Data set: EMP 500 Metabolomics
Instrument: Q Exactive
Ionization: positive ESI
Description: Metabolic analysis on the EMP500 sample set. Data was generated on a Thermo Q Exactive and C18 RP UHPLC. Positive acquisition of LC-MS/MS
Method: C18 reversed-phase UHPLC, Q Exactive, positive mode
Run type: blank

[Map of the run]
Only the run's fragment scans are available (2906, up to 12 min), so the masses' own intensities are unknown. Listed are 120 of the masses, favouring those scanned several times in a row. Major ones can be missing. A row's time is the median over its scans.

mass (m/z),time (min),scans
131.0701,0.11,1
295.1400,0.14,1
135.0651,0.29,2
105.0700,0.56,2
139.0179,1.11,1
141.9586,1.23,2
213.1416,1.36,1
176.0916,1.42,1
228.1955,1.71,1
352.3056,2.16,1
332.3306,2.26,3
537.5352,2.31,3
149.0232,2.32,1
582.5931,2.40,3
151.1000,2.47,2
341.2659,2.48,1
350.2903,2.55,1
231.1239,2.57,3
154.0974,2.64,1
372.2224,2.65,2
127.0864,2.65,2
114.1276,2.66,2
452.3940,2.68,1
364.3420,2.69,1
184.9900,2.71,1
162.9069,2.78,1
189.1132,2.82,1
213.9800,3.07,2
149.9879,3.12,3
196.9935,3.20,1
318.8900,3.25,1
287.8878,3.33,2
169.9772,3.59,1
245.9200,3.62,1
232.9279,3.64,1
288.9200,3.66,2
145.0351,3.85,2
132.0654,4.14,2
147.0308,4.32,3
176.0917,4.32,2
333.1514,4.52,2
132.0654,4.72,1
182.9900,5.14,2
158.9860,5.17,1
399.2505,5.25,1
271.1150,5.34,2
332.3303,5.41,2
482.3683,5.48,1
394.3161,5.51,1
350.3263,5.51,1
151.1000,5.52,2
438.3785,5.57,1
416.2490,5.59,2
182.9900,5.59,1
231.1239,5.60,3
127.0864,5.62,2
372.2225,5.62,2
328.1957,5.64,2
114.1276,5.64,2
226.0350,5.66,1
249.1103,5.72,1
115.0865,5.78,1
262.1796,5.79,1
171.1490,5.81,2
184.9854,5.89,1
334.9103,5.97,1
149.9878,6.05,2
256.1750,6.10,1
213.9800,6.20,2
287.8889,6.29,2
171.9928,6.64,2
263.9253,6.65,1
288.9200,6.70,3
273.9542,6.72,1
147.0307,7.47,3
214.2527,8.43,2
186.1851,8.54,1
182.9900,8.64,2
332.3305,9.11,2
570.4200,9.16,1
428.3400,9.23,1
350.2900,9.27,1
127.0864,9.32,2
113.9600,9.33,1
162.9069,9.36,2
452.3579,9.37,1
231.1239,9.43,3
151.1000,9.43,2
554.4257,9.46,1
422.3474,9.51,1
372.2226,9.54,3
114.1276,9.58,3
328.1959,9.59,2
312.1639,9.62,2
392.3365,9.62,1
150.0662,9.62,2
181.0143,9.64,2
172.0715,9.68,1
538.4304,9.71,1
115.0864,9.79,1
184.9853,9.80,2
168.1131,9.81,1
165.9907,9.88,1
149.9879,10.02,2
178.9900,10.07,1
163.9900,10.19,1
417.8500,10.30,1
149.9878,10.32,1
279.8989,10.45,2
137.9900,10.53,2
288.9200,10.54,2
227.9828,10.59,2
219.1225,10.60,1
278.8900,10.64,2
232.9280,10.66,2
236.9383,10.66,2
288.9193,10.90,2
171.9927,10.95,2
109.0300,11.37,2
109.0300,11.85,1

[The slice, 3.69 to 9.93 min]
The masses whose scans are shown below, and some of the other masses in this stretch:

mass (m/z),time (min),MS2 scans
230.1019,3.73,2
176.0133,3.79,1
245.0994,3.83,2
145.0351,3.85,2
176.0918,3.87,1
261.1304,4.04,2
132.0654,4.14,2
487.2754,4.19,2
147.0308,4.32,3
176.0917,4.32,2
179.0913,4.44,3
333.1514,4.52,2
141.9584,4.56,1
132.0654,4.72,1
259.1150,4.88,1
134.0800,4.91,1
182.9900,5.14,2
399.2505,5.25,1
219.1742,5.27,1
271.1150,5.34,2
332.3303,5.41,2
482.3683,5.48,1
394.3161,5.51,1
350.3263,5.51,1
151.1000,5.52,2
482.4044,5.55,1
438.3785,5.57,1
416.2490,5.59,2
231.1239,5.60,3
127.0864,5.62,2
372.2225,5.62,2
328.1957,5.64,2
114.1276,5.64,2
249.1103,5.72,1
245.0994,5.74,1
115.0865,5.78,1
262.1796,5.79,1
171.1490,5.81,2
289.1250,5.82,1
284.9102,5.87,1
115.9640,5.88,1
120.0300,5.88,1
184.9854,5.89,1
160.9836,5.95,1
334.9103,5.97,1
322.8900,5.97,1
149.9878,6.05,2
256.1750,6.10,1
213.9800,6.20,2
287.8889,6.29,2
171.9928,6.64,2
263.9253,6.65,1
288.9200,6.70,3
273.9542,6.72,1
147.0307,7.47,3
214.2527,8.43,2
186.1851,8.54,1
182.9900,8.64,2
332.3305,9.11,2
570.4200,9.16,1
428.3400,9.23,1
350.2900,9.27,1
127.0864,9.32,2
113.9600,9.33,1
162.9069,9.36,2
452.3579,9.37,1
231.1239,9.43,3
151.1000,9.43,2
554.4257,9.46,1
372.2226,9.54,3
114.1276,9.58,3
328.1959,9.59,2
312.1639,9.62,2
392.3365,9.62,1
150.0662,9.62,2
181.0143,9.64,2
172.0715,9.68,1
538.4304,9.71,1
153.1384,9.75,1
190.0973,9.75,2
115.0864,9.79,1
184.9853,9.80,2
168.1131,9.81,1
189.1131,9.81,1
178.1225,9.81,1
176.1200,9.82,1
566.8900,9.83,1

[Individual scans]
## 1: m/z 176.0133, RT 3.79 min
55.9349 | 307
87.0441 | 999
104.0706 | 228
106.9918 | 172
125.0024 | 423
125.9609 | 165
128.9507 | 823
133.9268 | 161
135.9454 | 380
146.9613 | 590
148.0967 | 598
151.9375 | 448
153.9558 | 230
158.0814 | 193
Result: Likely inorganic or metal-containing ion.

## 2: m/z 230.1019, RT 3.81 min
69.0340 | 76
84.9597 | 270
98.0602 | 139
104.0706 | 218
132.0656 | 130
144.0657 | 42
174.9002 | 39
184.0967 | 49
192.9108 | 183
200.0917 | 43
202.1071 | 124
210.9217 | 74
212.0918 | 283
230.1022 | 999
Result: The ion is C10H16NO5+. This scan alone may not settle the call.

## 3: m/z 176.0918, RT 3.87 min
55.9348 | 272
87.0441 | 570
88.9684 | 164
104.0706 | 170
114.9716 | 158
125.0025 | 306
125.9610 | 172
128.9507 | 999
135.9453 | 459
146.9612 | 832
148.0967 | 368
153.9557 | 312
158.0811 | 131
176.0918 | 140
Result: Assigned ions: 158.0811 C7H12NO3+, 148.0967 C6H14NO3+, 104.0706 C4H10NO2+, 87.0441 C4H7O2+. Tentative composition C7H14NO4+. Some main peaks are unassigned, so the spectrum may be mixed.

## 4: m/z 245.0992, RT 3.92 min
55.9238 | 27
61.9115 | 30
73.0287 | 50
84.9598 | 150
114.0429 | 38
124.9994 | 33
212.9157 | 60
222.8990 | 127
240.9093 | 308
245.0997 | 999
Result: The ion is C9H18NaO6+. This ion alone may not settle the call.

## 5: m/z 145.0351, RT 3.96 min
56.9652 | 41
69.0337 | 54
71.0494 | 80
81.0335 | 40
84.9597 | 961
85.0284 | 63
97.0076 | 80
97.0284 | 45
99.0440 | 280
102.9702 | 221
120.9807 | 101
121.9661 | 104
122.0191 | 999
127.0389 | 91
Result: By mass alone: 99.0440 C5H7O2+, 85.0284 C4H5O2+.

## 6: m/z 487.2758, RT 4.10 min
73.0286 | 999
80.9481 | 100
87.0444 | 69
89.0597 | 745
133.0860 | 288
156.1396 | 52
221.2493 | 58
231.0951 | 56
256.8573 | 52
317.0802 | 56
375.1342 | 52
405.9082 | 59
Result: By mass alone: 89.0597 C4H9O2+, 87.0444 C4H7O2+, 73.0286 C3H5O2+.

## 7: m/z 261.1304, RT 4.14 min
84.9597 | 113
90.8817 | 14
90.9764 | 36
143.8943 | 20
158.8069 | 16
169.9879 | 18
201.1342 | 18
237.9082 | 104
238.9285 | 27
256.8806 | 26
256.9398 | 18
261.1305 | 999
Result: The ion is C10H22NaO6+. This ion alone may not settle the call.

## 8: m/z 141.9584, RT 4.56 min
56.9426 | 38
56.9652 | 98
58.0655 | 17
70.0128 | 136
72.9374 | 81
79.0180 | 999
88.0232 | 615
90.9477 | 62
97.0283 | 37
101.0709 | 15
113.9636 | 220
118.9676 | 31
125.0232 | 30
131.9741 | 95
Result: Likely inorganic or metal-containing ion. This scan alone may not settle the call.

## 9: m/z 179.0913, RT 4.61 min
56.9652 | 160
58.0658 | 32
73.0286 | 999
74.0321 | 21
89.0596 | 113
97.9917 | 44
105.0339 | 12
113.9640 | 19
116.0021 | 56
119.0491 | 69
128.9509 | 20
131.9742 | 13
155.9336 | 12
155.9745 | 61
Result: Tentative composition C7H15O5+.
Structure candidates for C7H14O5 [M+H]+, most likely first:
- 0.23 2-[2-(2-hydroxyethoxy)ethoxy]ethyl formate, O=COCCOCCOCCO
- 0.77 not listed

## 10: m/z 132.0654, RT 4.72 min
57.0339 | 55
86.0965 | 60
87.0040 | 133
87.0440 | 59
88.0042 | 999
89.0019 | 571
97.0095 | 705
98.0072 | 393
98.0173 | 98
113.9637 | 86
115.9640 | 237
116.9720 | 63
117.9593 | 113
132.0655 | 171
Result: Tentative composition C5H10NO3+. The call may need more than this one scan. Some main peaks are unassigned, so the spectrum may be mixed.

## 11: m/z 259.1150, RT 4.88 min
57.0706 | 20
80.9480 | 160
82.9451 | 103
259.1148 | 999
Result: The ion is C10H20NaO6+. This ion alone may not settle the call.

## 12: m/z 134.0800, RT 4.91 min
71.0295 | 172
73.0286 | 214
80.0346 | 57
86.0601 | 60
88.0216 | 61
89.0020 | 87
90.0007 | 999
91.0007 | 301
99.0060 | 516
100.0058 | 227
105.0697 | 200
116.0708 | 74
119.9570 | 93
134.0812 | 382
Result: By mass alone: 116.0708 C5H10NO2+, 86.0601 C4H8NO+, 73.0286 C3H5O2+.

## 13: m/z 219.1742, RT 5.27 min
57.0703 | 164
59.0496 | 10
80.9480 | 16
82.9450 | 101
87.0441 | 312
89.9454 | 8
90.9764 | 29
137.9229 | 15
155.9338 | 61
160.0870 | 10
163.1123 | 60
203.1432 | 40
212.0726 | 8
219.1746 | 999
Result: Peaks explained: 203.1432 C14H19O+, 163.1123 C11H15O+, 57.0703 C4H9+. Tentative composition C15H23O+.

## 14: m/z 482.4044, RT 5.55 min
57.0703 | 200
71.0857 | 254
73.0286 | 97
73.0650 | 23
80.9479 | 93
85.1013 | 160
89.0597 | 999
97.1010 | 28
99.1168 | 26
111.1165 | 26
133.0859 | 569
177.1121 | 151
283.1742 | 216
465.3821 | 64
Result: Peaks explained: 283.1742 C12H27O7+, 85.1013 C6H13+, 71.0857 C5H11+, 57.0703 C4H9+. Likely formula C25H52O7 ([M+NH4]+, ion C25H56NO7+). Class: Organooxygen compounds.
Structure candidates for C25H52O7 [M+NH4]+, most likely first:
- 0.28 CCCCCCCCCCCCCOCCOCCOCCOCCOCCOCCO
- 0.06 CCCCCCCCCCCC(C)OCCOCCOCCOCCOCCOCCO (in silico)
- 0.66 not listed

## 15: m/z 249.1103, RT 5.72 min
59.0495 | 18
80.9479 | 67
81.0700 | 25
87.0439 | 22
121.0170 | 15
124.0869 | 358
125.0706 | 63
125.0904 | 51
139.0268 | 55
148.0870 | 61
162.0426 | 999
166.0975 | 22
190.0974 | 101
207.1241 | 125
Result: By mass alone: 148.0870 C8H10N3+, 125.0706 C6H9N2O+, 124.0869 C6H10N3+.

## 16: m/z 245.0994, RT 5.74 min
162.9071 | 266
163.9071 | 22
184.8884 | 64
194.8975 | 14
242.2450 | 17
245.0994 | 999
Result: Tentative composition C9H18NaO6+. This ion alone may not settle the call.

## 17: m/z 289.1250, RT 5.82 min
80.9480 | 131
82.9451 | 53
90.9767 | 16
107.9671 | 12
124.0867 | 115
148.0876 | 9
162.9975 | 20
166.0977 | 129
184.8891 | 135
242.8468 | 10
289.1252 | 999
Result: The ion is C11H22NaO7+. This ion alone may not settle the call.

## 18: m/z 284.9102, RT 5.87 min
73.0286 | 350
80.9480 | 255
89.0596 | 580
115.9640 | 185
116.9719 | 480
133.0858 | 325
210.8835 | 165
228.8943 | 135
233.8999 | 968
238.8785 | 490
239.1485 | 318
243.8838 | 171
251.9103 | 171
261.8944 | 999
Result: Likely inorganic or metal-containing ion.

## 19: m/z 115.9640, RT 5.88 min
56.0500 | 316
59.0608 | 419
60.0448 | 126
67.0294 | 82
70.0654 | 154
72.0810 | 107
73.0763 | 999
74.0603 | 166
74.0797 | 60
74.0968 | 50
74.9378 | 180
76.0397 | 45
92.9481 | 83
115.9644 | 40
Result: Not annotated.

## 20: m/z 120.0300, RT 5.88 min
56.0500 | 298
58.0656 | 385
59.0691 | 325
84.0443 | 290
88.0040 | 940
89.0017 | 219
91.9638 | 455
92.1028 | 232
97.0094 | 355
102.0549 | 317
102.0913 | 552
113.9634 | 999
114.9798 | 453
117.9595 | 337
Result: Mass differences fit CH4O to 88.0040.

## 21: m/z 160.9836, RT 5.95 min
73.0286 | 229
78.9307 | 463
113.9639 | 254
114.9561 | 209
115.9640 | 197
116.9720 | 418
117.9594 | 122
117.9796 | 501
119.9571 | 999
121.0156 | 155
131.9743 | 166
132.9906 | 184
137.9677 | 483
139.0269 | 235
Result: Likely inorganic or metal-containing ion.

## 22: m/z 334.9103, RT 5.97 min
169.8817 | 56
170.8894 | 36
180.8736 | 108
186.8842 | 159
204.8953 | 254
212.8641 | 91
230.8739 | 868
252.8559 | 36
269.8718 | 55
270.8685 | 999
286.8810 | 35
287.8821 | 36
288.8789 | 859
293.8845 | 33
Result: Likely inorganic or metal-containing ion.

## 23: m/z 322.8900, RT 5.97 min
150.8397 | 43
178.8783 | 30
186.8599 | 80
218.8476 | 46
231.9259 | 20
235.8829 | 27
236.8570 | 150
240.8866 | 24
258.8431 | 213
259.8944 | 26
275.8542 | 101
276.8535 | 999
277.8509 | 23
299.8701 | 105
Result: Likely inorganic or metal-containing ion.

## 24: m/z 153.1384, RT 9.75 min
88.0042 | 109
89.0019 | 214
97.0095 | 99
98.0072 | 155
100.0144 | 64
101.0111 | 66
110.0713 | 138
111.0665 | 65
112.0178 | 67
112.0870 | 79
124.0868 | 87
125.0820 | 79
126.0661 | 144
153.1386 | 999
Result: Tentative composition C9H17N2+. This scan alone may not settle the call.

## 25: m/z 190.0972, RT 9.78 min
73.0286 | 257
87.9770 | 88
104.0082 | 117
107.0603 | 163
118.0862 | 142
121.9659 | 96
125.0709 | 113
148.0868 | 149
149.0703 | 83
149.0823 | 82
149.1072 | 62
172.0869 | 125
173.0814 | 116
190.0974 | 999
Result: Assigned product ions: 172.0869 C10H10N3+, 148.0868 C8H10N3+, 107.0603 C6H7N2+. The ion is C10H12N3O+.

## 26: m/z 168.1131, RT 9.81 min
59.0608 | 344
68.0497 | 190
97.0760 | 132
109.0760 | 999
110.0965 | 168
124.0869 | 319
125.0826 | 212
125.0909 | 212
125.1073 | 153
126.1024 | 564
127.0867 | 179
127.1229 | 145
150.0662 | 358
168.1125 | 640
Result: Assigned ions: 126.1024 C6H12N3+, 124.0869 C6H10N3+, 109.0760 C6H9N2+, 59.0608 C2H7N2+. Likely formula C8H13N3O ([M+H]+, ion C8H14N3O+).

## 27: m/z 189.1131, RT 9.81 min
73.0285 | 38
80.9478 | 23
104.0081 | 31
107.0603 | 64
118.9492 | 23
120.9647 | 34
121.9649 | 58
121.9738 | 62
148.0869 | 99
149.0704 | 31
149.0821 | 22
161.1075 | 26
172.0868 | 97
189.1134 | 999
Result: Fragment formulas: 172.0868 C10H10N3+, 148.0869 C8H10N3+, 107.0603 C6H7N2+. The ion is C10H13N4+. May be an in-source fragment.

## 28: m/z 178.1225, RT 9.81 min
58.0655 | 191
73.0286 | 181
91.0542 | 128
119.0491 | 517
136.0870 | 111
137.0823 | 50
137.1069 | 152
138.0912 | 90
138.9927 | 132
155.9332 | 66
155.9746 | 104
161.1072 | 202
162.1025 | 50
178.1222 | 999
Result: Assigned ions: 138.0912 C8H12NO+, 119.0491 C8H7O+, 91.0542 C7H7+, 58.0655 C3H8N+. The ion is C11H16NO+.

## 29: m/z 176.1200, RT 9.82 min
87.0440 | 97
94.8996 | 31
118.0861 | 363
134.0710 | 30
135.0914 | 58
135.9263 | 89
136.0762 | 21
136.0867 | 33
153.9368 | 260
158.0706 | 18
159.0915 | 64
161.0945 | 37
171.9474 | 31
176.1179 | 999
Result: By mass alone: 159.0915 C10H11N2+, 136.0867 C7H10N3+.

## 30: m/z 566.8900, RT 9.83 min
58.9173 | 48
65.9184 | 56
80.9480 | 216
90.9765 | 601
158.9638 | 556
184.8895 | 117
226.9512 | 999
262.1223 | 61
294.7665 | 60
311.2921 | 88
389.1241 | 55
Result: Likely salt cluster ion.

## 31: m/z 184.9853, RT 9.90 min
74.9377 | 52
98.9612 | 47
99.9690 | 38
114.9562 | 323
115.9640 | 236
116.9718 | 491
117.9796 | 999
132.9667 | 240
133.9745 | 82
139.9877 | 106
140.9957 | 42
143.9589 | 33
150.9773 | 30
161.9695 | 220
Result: Likely inorganic or metal-containing ion.

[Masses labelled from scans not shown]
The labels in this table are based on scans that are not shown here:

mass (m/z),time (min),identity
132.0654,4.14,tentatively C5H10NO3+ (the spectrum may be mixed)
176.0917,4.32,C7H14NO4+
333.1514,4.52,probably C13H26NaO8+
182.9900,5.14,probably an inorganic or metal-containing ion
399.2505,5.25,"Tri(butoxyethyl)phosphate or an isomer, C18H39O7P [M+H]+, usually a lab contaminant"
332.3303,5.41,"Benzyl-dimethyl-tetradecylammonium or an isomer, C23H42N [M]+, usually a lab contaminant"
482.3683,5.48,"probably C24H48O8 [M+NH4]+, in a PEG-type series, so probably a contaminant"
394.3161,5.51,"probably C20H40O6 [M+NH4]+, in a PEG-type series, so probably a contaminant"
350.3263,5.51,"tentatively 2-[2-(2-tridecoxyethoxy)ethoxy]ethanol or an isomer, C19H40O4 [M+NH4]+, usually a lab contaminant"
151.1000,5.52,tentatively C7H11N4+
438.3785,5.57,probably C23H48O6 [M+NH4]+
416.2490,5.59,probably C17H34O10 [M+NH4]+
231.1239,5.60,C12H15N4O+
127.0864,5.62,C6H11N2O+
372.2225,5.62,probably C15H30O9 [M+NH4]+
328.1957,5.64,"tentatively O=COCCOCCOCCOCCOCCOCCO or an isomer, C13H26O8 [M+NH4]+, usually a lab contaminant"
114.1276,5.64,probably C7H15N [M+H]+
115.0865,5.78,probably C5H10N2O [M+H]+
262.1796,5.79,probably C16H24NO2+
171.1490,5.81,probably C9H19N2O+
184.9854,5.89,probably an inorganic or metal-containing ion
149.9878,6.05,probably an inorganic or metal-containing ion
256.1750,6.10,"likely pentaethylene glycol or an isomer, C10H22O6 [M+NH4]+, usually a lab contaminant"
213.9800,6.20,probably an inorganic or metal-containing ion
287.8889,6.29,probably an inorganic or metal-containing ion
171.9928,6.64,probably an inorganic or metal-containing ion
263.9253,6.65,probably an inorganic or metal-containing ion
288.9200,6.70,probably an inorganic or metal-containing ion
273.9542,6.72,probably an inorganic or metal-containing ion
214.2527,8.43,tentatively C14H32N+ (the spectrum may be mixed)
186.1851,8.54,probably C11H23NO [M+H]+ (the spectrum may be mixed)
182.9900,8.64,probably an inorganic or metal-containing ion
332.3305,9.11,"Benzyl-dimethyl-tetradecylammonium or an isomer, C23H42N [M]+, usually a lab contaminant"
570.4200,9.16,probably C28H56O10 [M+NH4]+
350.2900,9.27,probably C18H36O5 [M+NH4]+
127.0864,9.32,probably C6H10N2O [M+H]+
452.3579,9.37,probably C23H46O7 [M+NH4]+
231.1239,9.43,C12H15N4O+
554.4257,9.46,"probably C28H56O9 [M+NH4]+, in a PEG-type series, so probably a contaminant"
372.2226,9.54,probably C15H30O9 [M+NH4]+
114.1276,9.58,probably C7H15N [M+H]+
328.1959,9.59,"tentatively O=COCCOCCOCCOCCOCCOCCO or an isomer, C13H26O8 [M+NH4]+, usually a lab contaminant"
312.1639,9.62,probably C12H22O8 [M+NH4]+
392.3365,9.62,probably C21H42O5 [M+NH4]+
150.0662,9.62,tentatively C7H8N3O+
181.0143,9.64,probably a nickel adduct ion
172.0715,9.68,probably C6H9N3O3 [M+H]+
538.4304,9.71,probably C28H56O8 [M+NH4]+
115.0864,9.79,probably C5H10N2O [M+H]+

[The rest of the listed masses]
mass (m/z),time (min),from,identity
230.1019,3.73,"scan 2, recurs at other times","probably C10H16NO5+ (perhaps background, or a peak's tail)"
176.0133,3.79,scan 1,probably an inorganic or metal-containing ion
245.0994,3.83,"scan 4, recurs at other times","probably C9H18NaO6+ (perhaps background, or a peak's tail)"
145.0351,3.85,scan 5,not assigned
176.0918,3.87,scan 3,tentatively C7H14NO4+ (the spectrum may be mixed)
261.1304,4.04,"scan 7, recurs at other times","probably C10H22NaO6+ (perhaps background, or a peak's tail)"
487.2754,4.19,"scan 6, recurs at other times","not assigned (perhaps background, or a peak's tail)"
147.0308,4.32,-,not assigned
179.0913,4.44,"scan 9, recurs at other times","tentatively C7H15O5+ (perhaps background, or a peak's tail)"
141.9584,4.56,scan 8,probably an inorganic or metal-containing ion
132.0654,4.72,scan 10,tentatively C5H10NO3+ (the spectrum may be mixed)
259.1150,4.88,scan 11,probably C10H20NaO6+
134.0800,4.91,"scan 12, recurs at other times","not assigned (perhaps background, or a peak's tail)"
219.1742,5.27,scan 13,tentatively C15H23O+
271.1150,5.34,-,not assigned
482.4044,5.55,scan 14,probably C25H52O7 [M+NH4]+
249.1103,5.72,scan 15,not assigned
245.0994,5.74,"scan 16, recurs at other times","tentatively C9H18NaO6+ (perhaps background, or a peak's tail)"
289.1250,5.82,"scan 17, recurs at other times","probably C11H22NaO7+ (perhaps background, or a peak's tail)"
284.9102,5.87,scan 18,probably an inorganic or metal-containing ion
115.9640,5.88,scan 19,not assigned
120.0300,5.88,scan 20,not assigned
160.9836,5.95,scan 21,probably an inorganic or metal-containing ion
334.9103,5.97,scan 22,probably an inorganic or metal-containing ion
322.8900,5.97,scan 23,probably an inorganic or metal-containing ion
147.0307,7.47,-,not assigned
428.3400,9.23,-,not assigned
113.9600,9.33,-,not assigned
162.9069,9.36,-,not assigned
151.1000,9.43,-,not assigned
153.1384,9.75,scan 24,tentatively C9H17N2+
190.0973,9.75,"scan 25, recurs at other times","probably C10H12N3O+ (perhaps background, or a peak's tail)"
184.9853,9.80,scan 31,probably an inorganic or metal-containing ion
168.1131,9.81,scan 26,probably C8H13N3O [M+H]+
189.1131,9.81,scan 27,probably C10H13N4+
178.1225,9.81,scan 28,probably C11H16NO+
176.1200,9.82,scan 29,not assigned
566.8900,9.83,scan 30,probably a salt cluster ion